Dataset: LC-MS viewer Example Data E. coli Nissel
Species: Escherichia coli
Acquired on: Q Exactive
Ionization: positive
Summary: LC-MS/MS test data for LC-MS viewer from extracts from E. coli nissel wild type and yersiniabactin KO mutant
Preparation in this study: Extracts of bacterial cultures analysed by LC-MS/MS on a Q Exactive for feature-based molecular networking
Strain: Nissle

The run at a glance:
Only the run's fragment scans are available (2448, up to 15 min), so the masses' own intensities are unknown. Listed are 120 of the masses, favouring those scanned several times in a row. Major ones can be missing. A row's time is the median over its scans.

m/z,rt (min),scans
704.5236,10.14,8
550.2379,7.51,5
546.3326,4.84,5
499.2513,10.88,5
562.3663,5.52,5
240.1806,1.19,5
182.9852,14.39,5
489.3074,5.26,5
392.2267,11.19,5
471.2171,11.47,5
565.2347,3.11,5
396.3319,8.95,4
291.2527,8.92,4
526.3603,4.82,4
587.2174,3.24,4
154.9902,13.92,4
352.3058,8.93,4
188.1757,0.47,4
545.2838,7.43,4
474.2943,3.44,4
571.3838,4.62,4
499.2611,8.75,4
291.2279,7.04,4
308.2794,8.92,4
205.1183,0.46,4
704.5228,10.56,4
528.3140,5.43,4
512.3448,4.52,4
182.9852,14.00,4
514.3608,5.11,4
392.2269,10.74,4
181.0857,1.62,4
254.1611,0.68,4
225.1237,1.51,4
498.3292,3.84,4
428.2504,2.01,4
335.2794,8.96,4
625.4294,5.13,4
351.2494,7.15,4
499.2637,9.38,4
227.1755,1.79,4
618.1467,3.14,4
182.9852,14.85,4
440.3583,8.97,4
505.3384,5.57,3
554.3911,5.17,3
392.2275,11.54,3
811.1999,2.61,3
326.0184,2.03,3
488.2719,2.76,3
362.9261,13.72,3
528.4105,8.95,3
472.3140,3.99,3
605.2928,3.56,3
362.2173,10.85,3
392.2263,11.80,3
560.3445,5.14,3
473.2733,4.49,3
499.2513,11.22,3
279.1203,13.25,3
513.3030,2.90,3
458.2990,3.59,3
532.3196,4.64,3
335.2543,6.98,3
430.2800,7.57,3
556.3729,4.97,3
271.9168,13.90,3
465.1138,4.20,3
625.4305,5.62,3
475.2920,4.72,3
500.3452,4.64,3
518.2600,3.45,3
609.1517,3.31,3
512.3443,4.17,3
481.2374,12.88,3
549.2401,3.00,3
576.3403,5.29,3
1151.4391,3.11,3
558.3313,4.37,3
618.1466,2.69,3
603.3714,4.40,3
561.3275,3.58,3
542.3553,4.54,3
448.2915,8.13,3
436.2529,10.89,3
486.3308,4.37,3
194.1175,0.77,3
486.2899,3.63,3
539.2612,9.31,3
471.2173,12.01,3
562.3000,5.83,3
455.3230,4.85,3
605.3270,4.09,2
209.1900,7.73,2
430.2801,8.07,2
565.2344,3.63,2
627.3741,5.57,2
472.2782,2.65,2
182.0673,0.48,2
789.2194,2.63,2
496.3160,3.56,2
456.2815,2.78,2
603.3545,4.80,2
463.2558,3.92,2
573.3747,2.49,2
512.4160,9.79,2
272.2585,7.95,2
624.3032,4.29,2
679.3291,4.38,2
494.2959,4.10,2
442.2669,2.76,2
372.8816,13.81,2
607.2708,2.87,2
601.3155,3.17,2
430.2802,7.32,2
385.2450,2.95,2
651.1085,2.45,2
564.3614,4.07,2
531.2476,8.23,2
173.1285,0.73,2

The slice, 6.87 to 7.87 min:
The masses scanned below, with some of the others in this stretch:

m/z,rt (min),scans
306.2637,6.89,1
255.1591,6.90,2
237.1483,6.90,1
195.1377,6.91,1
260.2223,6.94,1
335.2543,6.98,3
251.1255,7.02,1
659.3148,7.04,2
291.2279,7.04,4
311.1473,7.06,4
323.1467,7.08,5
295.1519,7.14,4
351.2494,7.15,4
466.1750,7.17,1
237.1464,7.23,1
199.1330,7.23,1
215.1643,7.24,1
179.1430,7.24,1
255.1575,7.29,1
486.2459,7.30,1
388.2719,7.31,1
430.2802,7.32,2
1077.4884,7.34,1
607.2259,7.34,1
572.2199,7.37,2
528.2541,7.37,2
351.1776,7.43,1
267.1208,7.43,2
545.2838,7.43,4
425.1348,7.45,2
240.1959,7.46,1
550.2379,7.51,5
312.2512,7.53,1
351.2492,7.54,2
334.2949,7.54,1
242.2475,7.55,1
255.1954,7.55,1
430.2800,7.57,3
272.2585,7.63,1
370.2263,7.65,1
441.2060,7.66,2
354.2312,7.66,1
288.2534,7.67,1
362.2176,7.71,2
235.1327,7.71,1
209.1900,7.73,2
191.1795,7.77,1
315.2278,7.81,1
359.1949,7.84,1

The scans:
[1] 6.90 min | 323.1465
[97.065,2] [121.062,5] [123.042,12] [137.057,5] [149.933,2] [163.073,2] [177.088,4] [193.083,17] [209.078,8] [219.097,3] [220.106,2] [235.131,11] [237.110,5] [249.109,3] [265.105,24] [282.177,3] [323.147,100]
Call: Likely formula C15H24O6 ([M+Na]+, ion C15H24NaO6+).
Assigned peaks:
  97.065: C6H9O+
  121.062: C6H10NaO+
  123.042: C5H8NaO2+
  137.057: C6H10NaO2+
  163.073: C8H12NaO2+
  177.088: C9H14NaO2+
  193.083: C9H14NaO3+
  209.078: C9H14NaO4+
  235.131: C12H20NaO3+ loss of C3H4O3
  237.110: C11H18NaO4+ loss of C4H6O2
  249.109: C12H18NaO4+ loss of C3H6O2
  265.105: C12H18NaO5+ loss of C3H6O
  323.147: C15H24NaO6+ precursor

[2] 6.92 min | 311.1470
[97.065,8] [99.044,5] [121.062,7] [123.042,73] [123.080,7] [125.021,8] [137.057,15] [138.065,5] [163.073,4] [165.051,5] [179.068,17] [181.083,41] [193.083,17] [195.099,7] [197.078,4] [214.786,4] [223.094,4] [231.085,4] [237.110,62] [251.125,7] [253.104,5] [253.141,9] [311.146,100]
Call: Likely formula C14H24O6 ([M+Na]+, ion C14H24NaO6+).
Assigned peaks:
  97.065: C6H9O+
  99.044: C5H7O2+
  121.062: C6H10NaO+
  123.042: C5H8NaO2+
  123.080: C8H11O+
  125.021: C4H6NaO3+
  137.057: C6H10NaO2+
  163.073: C8H12NaO2+
  179.068: C8H12NaO3+
  181.083: C8H14NaO3+
  193.083: C9H14NaO3+
  195.099: C9H16NaO3+
  197.078: C8H14NaO4+
  223.094: C10H16NaO4+ loss of C4H8O2
  231.085: C8H16NaO6+ loss of C6H8
  237.110: C11H18NaO4+ loss of C3H6O2
  251.125: C12H20NaO4+ loss of C2H4O2
  253.104: C11H18NaO5+ loss of C3H6O
  253.141: C12H22NaO4+ loss of C2H2O2
  311.146: C14H24NaO6+ precursor

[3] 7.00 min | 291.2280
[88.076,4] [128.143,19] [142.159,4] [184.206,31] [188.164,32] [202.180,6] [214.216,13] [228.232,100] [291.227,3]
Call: Ion formula probably C14H31N2O4+. A better scan would help confirm this.

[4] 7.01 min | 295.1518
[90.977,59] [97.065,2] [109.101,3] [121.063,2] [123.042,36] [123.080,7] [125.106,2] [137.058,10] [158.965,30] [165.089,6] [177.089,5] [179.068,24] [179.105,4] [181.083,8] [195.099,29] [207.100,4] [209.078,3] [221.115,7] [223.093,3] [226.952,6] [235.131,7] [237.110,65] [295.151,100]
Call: Ion formula probably C14H24NaO5+.
Assigned peaks:
  109.101: C8H13+
  123.042: C5H8NaO2+
  123.080: C8H11O+
  137.058: C6H10NaO2+
  165.089: C8H14NaO2+
  177.089: C9H14NaO2+
  179.068: C8H12NaO3+
  179.105: C9H16NaO2+
  181.083: C8H14NaO3+
  195.099: C9H16NaO3+
  207.100: C10H16NaO3+ loss of C4H8O2
  209.078: C9H14NaO4+ loss of C5H10O
  221.115: C11H18NaO3+ loss of C3H6O2
  223.093: C10H16NaO4+ loss of C4H8O
  235.131: C12H20NaO3+ loss of C2H4O2
  237.110: C11H18NaO4+ loss of C3H6O
  295.151: C14H24NaO5+ precursor

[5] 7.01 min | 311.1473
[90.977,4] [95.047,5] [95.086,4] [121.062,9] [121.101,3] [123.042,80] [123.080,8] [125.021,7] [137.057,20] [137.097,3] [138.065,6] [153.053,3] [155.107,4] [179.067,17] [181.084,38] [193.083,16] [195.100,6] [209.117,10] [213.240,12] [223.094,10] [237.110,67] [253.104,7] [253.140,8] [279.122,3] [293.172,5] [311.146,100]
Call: Likely formula C14H24O6 ([M+Na]+, ion C14H24NaO6+).
Assigned peaks:
  95.047: C4H8NaO+
  95.086: C7H11+
  121.062: C6H10NaO+
  121.101: C9H13+
  123.042: C5H8NaO2+
  123.080: C8H11O+
  125.021: C4H6NaO3+
  137.057: C6H10NaO2+
  137.097: C9H13O+
  153.053: C6H10NaO3+
  155.107: C9H15O2+
  179.067: C8H12NaO3+
  181.084: C8H14NaO3+
  193.083: C9H14NaO3+
  195.100: C9H16NaO3+
  209.117: C12H17O3+
  223.094: C10H16NaO4+ loss of C4H8O2
  237.110: C11H18NaO4+ loss of C3H6O2
  253.104: C11H18NaO5+ loss of C3H6O
  253.140: C12H22NaO4+ loss of C2H2O2
  311.146: C14H24NaO6+ precursor

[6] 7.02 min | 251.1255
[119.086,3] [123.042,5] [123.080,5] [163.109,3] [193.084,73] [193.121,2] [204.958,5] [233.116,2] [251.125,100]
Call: Likely formula C12H20O4 ([M+Na]+, ion C12H20NaO4+).
Assigned peaks:
  123.042: C5H8NaO2+
  123.080: C8H11O+
  193.084: C9H14NaO3+ loss of C3H6O
  251.125: C12H20NaO4+ precursor

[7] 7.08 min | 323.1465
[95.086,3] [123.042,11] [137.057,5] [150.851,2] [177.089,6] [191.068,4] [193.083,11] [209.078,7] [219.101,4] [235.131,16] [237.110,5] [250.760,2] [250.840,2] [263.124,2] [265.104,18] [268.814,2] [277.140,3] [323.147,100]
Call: Likely formula C15H24O6 ([M+Na]+, ion C15H24NaO6+).
Assigned peaks:
  95.086: C7H11+
  123.042: C5H8NaO2+
  137.057: C6H10NaO2+
  177.089: C9H14NaO2+
  191.068: C9H12NaO3+
  193.083: C9H14NaO3+
  209.078: C9H14NaO4+
  219.101: C13H15O3+
  235.131: C12H20NaO3+ loss of C3H4O3
  237.110: C11H18NaO4+ loss of C4H6O2
  263.124: C13H20NaO4+ loss of C2H4O2
  265.104: C12H18NaO5+ loss of C3H6O
  277.140: C14H22NaO4+ loss of CH2O2
  323.147: C15H24NaO6+ precursor

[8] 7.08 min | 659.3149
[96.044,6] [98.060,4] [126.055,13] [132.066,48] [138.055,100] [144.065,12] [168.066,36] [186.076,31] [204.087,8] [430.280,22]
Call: Small ions: 168.066 C8H10NO3+, 144.065 C6H10NO3+, 138.055 C7H8NO2+, 132.066 C5H10NO3+, 126.055 C6H8NO2+, 96.044 C5H6NO+. Formula: undetermined. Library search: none.

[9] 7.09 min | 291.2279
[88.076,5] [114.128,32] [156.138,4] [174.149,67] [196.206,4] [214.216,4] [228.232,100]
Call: Ion formula probably C14H31N2O4+.

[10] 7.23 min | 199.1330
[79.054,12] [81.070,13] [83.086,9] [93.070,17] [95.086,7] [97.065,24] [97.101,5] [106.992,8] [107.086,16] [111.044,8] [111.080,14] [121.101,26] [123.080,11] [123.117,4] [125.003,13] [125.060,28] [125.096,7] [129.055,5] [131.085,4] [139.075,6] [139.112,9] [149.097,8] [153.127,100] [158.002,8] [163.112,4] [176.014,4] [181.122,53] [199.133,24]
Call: Likely formula C11H18O3 ([M+H]+, ion C11H19O3+).
Assigned peaks:
  79.054: C6H7+
  81.070: C6H9+
  83.086: C6H11+
  93.070: C7H9+
  95.086: C7H11+
  97.065: C6H9O+
  97.101: C7H13+
  107.086: C8H11+ loss of C3H8O3
  111.044: C6H7O2+ loss of C5H12O
  111.080: C7H11O+ loss of C4H8O2
  121.101: C9H13+ loss of C2H6O3
  123.080: C8H11O+ loss of C3H8O2
  125.060: C7H9O2+ loss of C4H10O
  125.096: C8H13O+ loss of C3H6O2
  129.055: C6H9O3+ loss of C5H10
  131.085: C10H11+
  139.075: C8H11O2+ loss of C3H8O
  139.112: C9H15O+ loss of C2H4O2
  149.097: C10H13O+
  153.127: C10H17O+ loss of CH2O2
  181.122: C11H17O2+ loss of H2O
  199.133: C11H19O3+ precursor

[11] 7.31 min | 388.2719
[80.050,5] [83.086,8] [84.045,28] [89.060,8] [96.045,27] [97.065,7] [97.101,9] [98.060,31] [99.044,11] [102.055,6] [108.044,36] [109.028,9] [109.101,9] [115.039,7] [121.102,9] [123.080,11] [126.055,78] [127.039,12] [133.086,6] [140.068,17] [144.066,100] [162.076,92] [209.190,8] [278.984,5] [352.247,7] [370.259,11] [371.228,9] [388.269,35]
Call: Composition C20H38NO6+; not identified further.
Assigned peaks:
  80.050: C5H6N+
  83.086: C6H11+
  84.045: C4H6NO+
  89.060: C4H9O2+
  96.045: C5H6NO+
  97.065: C6H9O+
  97.101: C7H13+
  98.060: C5H8NO+
  99.044: C5H7O2+
  102.055: C4H8NO2+
  108.044: C6H6NO+
  109.028: C6H5O2+
  109.101: C8H13+
  115.039: C5H7O3+
  121.102: C9H13+
  123.080: C8H11O+
  126.055: C6H8NO2+
  127.039: C6H7O3+
  133.086: C6H13O3+
  144.066: C6H10NO3+
  162.076: C6H12NO4+
  209.190: C14H25O+
  352.247: C20H34NO4+ loss of 2 H2O
  370.259: C20H36NO5+ loss of H2O
  388.269: C20H38NO6+ precursor

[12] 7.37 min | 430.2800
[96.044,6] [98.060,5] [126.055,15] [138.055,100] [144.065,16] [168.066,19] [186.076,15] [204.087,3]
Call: Composition C22H40NO7+; not identified further.
Assigned peaks:
  96.044: C5H6NO+
  98.060: C5H8NO+
  126.055: C6H8NO2+
  138.055: C7H8NO2+
  144.065: C6H10NO3+
  168.066: C8H10NO3+
  186.076: C8H12NO4+
Ranked candidates for C22H41NO8 [M+H-H2O]+:
  CCCCCCCCCCCC(O)CC(=O)OC1C(O)C(CO)OC(O)C1NC(C)=O 9%
  something else 91%

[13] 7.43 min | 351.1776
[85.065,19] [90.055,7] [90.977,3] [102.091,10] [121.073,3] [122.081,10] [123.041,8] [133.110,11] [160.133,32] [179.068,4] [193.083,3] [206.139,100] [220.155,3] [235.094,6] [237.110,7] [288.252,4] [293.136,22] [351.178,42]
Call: Ion formula probably C17H28NaO6+. Much of the strong signal is not assigned to this ion.

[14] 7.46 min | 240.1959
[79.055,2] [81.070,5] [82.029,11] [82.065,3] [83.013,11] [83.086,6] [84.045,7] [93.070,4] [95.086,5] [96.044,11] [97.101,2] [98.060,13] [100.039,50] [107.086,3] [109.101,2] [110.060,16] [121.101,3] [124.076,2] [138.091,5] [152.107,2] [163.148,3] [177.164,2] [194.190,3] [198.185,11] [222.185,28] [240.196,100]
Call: Composition C14H26NO2+; not identified further.
Assigned peaks:
  79.055: C6H7+
  81.070: C6H9+
  82.029: C4H4NO+
  82.065: C5H8N+
  83.013: C4H3O2+
  83.086: C6H11+
  84.045: C4H6NO+
  93.070: C7H9+
  95.086: C7H11+
  96.044: C5H6NO+
  97.101: C7H13+
  98.060: C5H8NO+
  100.039: C4H6NO2+
  107.086: C8H11+
  109.101: C8H13+
  110.060: C6H8NO+
  121.101: C9H13+
  124.076: C7H10NO+
  138.091: C8H12NO+
  163.148: C12H19+ loss of C2H7NO2
  194.190: C13H24N+ loss of CH2O2
  198.185: C12H24NO+ loss of C2H2O
  222.185: C14H24NO+ loss of H2O
  240.196: C14H26NO2+ precursor

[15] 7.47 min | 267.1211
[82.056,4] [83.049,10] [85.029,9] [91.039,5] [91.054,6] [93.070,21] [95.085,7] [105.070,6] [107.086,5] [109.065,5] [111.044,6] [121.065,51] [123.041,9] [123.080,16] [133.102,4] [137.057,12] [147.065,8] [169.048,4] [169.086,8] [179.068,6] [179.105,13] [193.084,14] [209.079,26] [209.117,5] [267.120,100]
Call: Ion formula probably C12H20NaO5+.
Assigned peaks:
  83.049: C5H7O+
  85.029: C4H5O2+
  91.039: C3H7O3+
  91.054: C7H7+
  93.070: C7H9+
  95.085: C7H11+
  105.070: C8H9+
  107.086: C8H11+
  109.065: C7H9O+
  111.044: C6H7O2+
  121.065: C8H9O+
  123.041: C5H8NaO2+
  123.080: C8H11O+
  133.102: C10H13+
  137.057: C6H10NaO2+
  147.065: C6H11O4+
  169.086: C9H13O3+ loss of C3H7NaO2
  179.068: C8H12NaO3+ loss of C4H8O2
  179.105: C9H16NaO2+ loss of C3H4O3
  193.084: C9H14NaO3+ loss of C3H6O2
  209.079: C9H14NaO4+ loss of C3H6O
  209.117: C12H17O3+
  267.120: C12H20NaO5+ precursor

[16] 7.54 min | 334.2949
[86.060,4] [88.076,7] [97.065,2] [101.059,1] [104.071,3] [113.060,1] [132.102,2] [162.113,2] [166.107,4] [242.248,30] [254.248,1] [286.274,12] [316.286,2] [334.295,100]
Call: Composition C18H40NO4+; not identified further. Class: Organonitrogen compounds.
Assigned peaks:
  86.060: C4H8NO+
  88.076: C4H10NO+
  97.065: C6H9O+
  104.071: C4H10NO2+
  113.060: C6H9O2+
  132.102: C6H14NO2+
  162.113: C7H16NO3+
  166.107: C6H16NO4+
  242.248: C15H32NO+ loss of C3H8O3
  286.274: C17H36NO2+ loss of CH4O2
  316.286: C18H38NO3+ loss of H2O
  334.295: C18H40NO4+ precursor

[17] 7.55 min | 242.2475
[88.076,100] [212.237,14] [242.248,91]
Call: Composition C15H32NO+; not identified further. Possibly formed in the source.
Assigned peaks:
  88.076: C4H10NO+
  212.237: C14H30N+ loss of CH2O
  242.248: C15H32NO+ precursor

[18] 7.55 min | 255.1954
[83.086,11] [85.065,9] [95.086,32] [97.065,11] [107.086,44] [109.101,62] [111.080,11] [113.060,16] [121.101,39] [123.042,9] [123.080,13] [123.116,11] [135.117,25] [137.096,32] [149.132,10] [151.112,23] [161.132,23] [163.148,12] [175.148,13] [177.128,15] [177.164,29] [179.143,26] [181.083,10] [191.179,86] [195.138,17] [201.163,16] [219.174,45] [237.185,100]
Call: Composition C15H27O3+; not identified further.
Assigned peaks:
  83.086: C6H11+
  85.065: C5H9O+
  95.086: C7H11+
  97.065: C6H9O+
  107.086: C8H11+
  109.101: C8H13+
  111.080: C7H11O+
  113.060: C6H9O2+
  121.101: C9H13+
  123.080: C8H11O+
  123.116: C9H15+
  135.117: C10H15+
  137.096: C9H13O+
  149.132: C11H17+
  151.112: C10H15O+
  161.132: C12H17+
  163.148: C12H19+ loss of C3H8O3
  175.148: C13H19+
  177.128: C12H17O+
  177.164: C13H21+ loss of C2H6O3
  179.143: C12H19O+ loss of C3H8O2
  191.179: C14H23+ loss of CH2O2 + H2O
  195.138: C12H19O2+ loss of C3H8O
  201.163: C15H21+ loss of 3 H2O
  219.174: C15H23O+ loss of 2 H2O
  237.185: C15H25O2+ loss of H2O

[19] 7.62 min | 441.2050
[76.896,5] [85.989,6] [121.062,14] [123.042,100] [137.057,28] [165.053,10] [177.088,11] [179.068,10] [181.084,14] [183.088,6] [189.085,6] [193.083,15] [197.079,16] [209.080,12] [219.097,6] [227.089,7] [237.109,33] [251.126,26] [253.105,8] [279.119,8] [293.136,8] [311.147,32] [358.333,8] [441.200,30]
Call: Probably not a sample metabolite as such: magnesium adduct ion, MgC17H34N2O8Na+.

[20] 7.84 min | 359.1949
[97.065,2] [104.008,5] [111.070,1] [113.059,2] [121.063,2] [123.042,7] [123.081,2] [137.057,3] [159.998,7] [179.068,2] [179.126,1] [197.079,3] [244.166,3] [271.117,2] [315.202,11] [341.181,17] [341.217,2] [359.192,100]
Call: Small ions: 123.081 C8H11O+, 97.065 C6H9O+. Formula: undetermined. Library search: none.

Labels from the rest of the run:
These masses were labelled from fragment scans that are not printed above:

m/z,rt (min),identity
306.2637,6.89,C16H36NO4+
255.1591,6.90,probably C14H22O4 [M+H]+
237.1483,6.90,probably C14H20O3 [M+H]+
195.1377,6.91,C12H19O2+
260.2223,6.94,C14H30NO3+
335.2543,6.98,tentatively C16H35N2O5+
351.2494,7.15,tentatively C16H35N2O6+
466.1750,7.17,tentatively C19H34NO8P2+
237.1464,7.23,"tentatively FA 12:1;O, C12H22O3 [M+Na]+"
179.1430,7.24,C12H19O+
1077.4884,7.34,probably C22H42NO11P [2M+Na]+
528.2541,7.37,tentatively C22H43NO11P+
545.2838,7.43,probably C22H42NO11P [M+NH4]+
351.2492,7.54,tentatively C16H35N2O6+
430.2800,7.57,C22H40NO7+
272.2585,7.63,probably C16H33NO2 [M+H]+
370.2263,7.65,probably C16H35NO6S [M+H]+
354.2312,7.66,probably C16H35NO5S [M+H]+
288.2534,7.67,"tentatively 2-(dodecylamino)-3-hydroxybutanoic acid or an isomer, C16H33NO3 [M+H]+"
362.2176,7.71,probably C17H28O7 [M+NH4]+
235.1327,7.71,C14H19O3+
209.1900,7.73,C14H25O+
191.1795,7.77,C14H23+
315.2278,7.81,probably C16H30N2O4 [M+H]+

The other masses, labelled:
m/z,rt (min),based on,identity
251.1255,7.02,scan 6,probably C12H20O4 [M+Na]+
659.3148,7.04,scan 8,not assigned
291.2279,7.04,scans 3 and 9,tentatively C14H31N2O4+
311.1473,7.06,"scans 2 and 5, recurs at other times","probably C14H24O6 [M+Na]+ (perhaps background, or a peak's tail)"
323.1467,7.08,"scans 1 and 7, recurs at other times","probably C15H24O6 [M+Na]+ (perhaps background, or a peak's tail)"
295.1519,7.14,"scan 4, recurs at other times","tentatively C14H24NaO5+ (perhaps background, or a peak's tail)"
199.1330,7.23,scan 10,probably C11H18O3 [M+H]+
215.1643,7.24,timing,probably [M+H]+ of the molecule that gives 237.1464 (tentatively FA 12:1;O)
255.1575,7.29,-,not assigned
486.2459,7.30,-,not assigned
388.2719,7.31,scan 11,C20H38NO6+
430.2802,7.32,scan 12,C22H40NO7+
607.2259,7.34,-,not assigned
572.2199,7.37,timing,probably [M+2Na-H]+ of the molecule that gives 545.2838 (C22H42NO11P)
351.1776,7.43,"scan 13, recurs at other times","tentatively C17H28NaO6+ (the spectrum may be mixed) (perhaps background, or a peak's tail)"
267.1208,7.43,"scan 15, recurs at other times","tentatively C12H20NaO5+ (perhaps background, or a peak's tail)"
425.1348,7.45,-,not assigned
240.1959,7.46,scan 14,C14H26NO2+
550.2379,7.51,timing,probably [M+Na]+ of the molecule that gives 545.2838 (C22H42NO11P)
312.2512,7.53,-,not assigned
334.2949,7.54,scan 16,C18H40NO4+
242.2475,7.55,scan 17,C15H32NO+
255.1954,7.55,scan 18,C15H27O3+
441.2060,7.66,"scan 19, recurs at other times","probably a magnesium adduct ion (perhaps background, or a peak's tail)"
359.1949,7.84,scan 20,not assigned

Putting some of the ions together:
- At 7.23 min, 2 masses probably come from one molecule, tentatively FA 12:1;O (C12H22O3): 237.1464 [M+Na]+ and 215.1643 [M+H]+.
- At 7.43 min, 3 masses probably come from one molecule, C22H42NO11P: 545.2838 [M+NH4]+, 550.2379 [M+Na]+ and 572.2199 [M+2Na-H]+.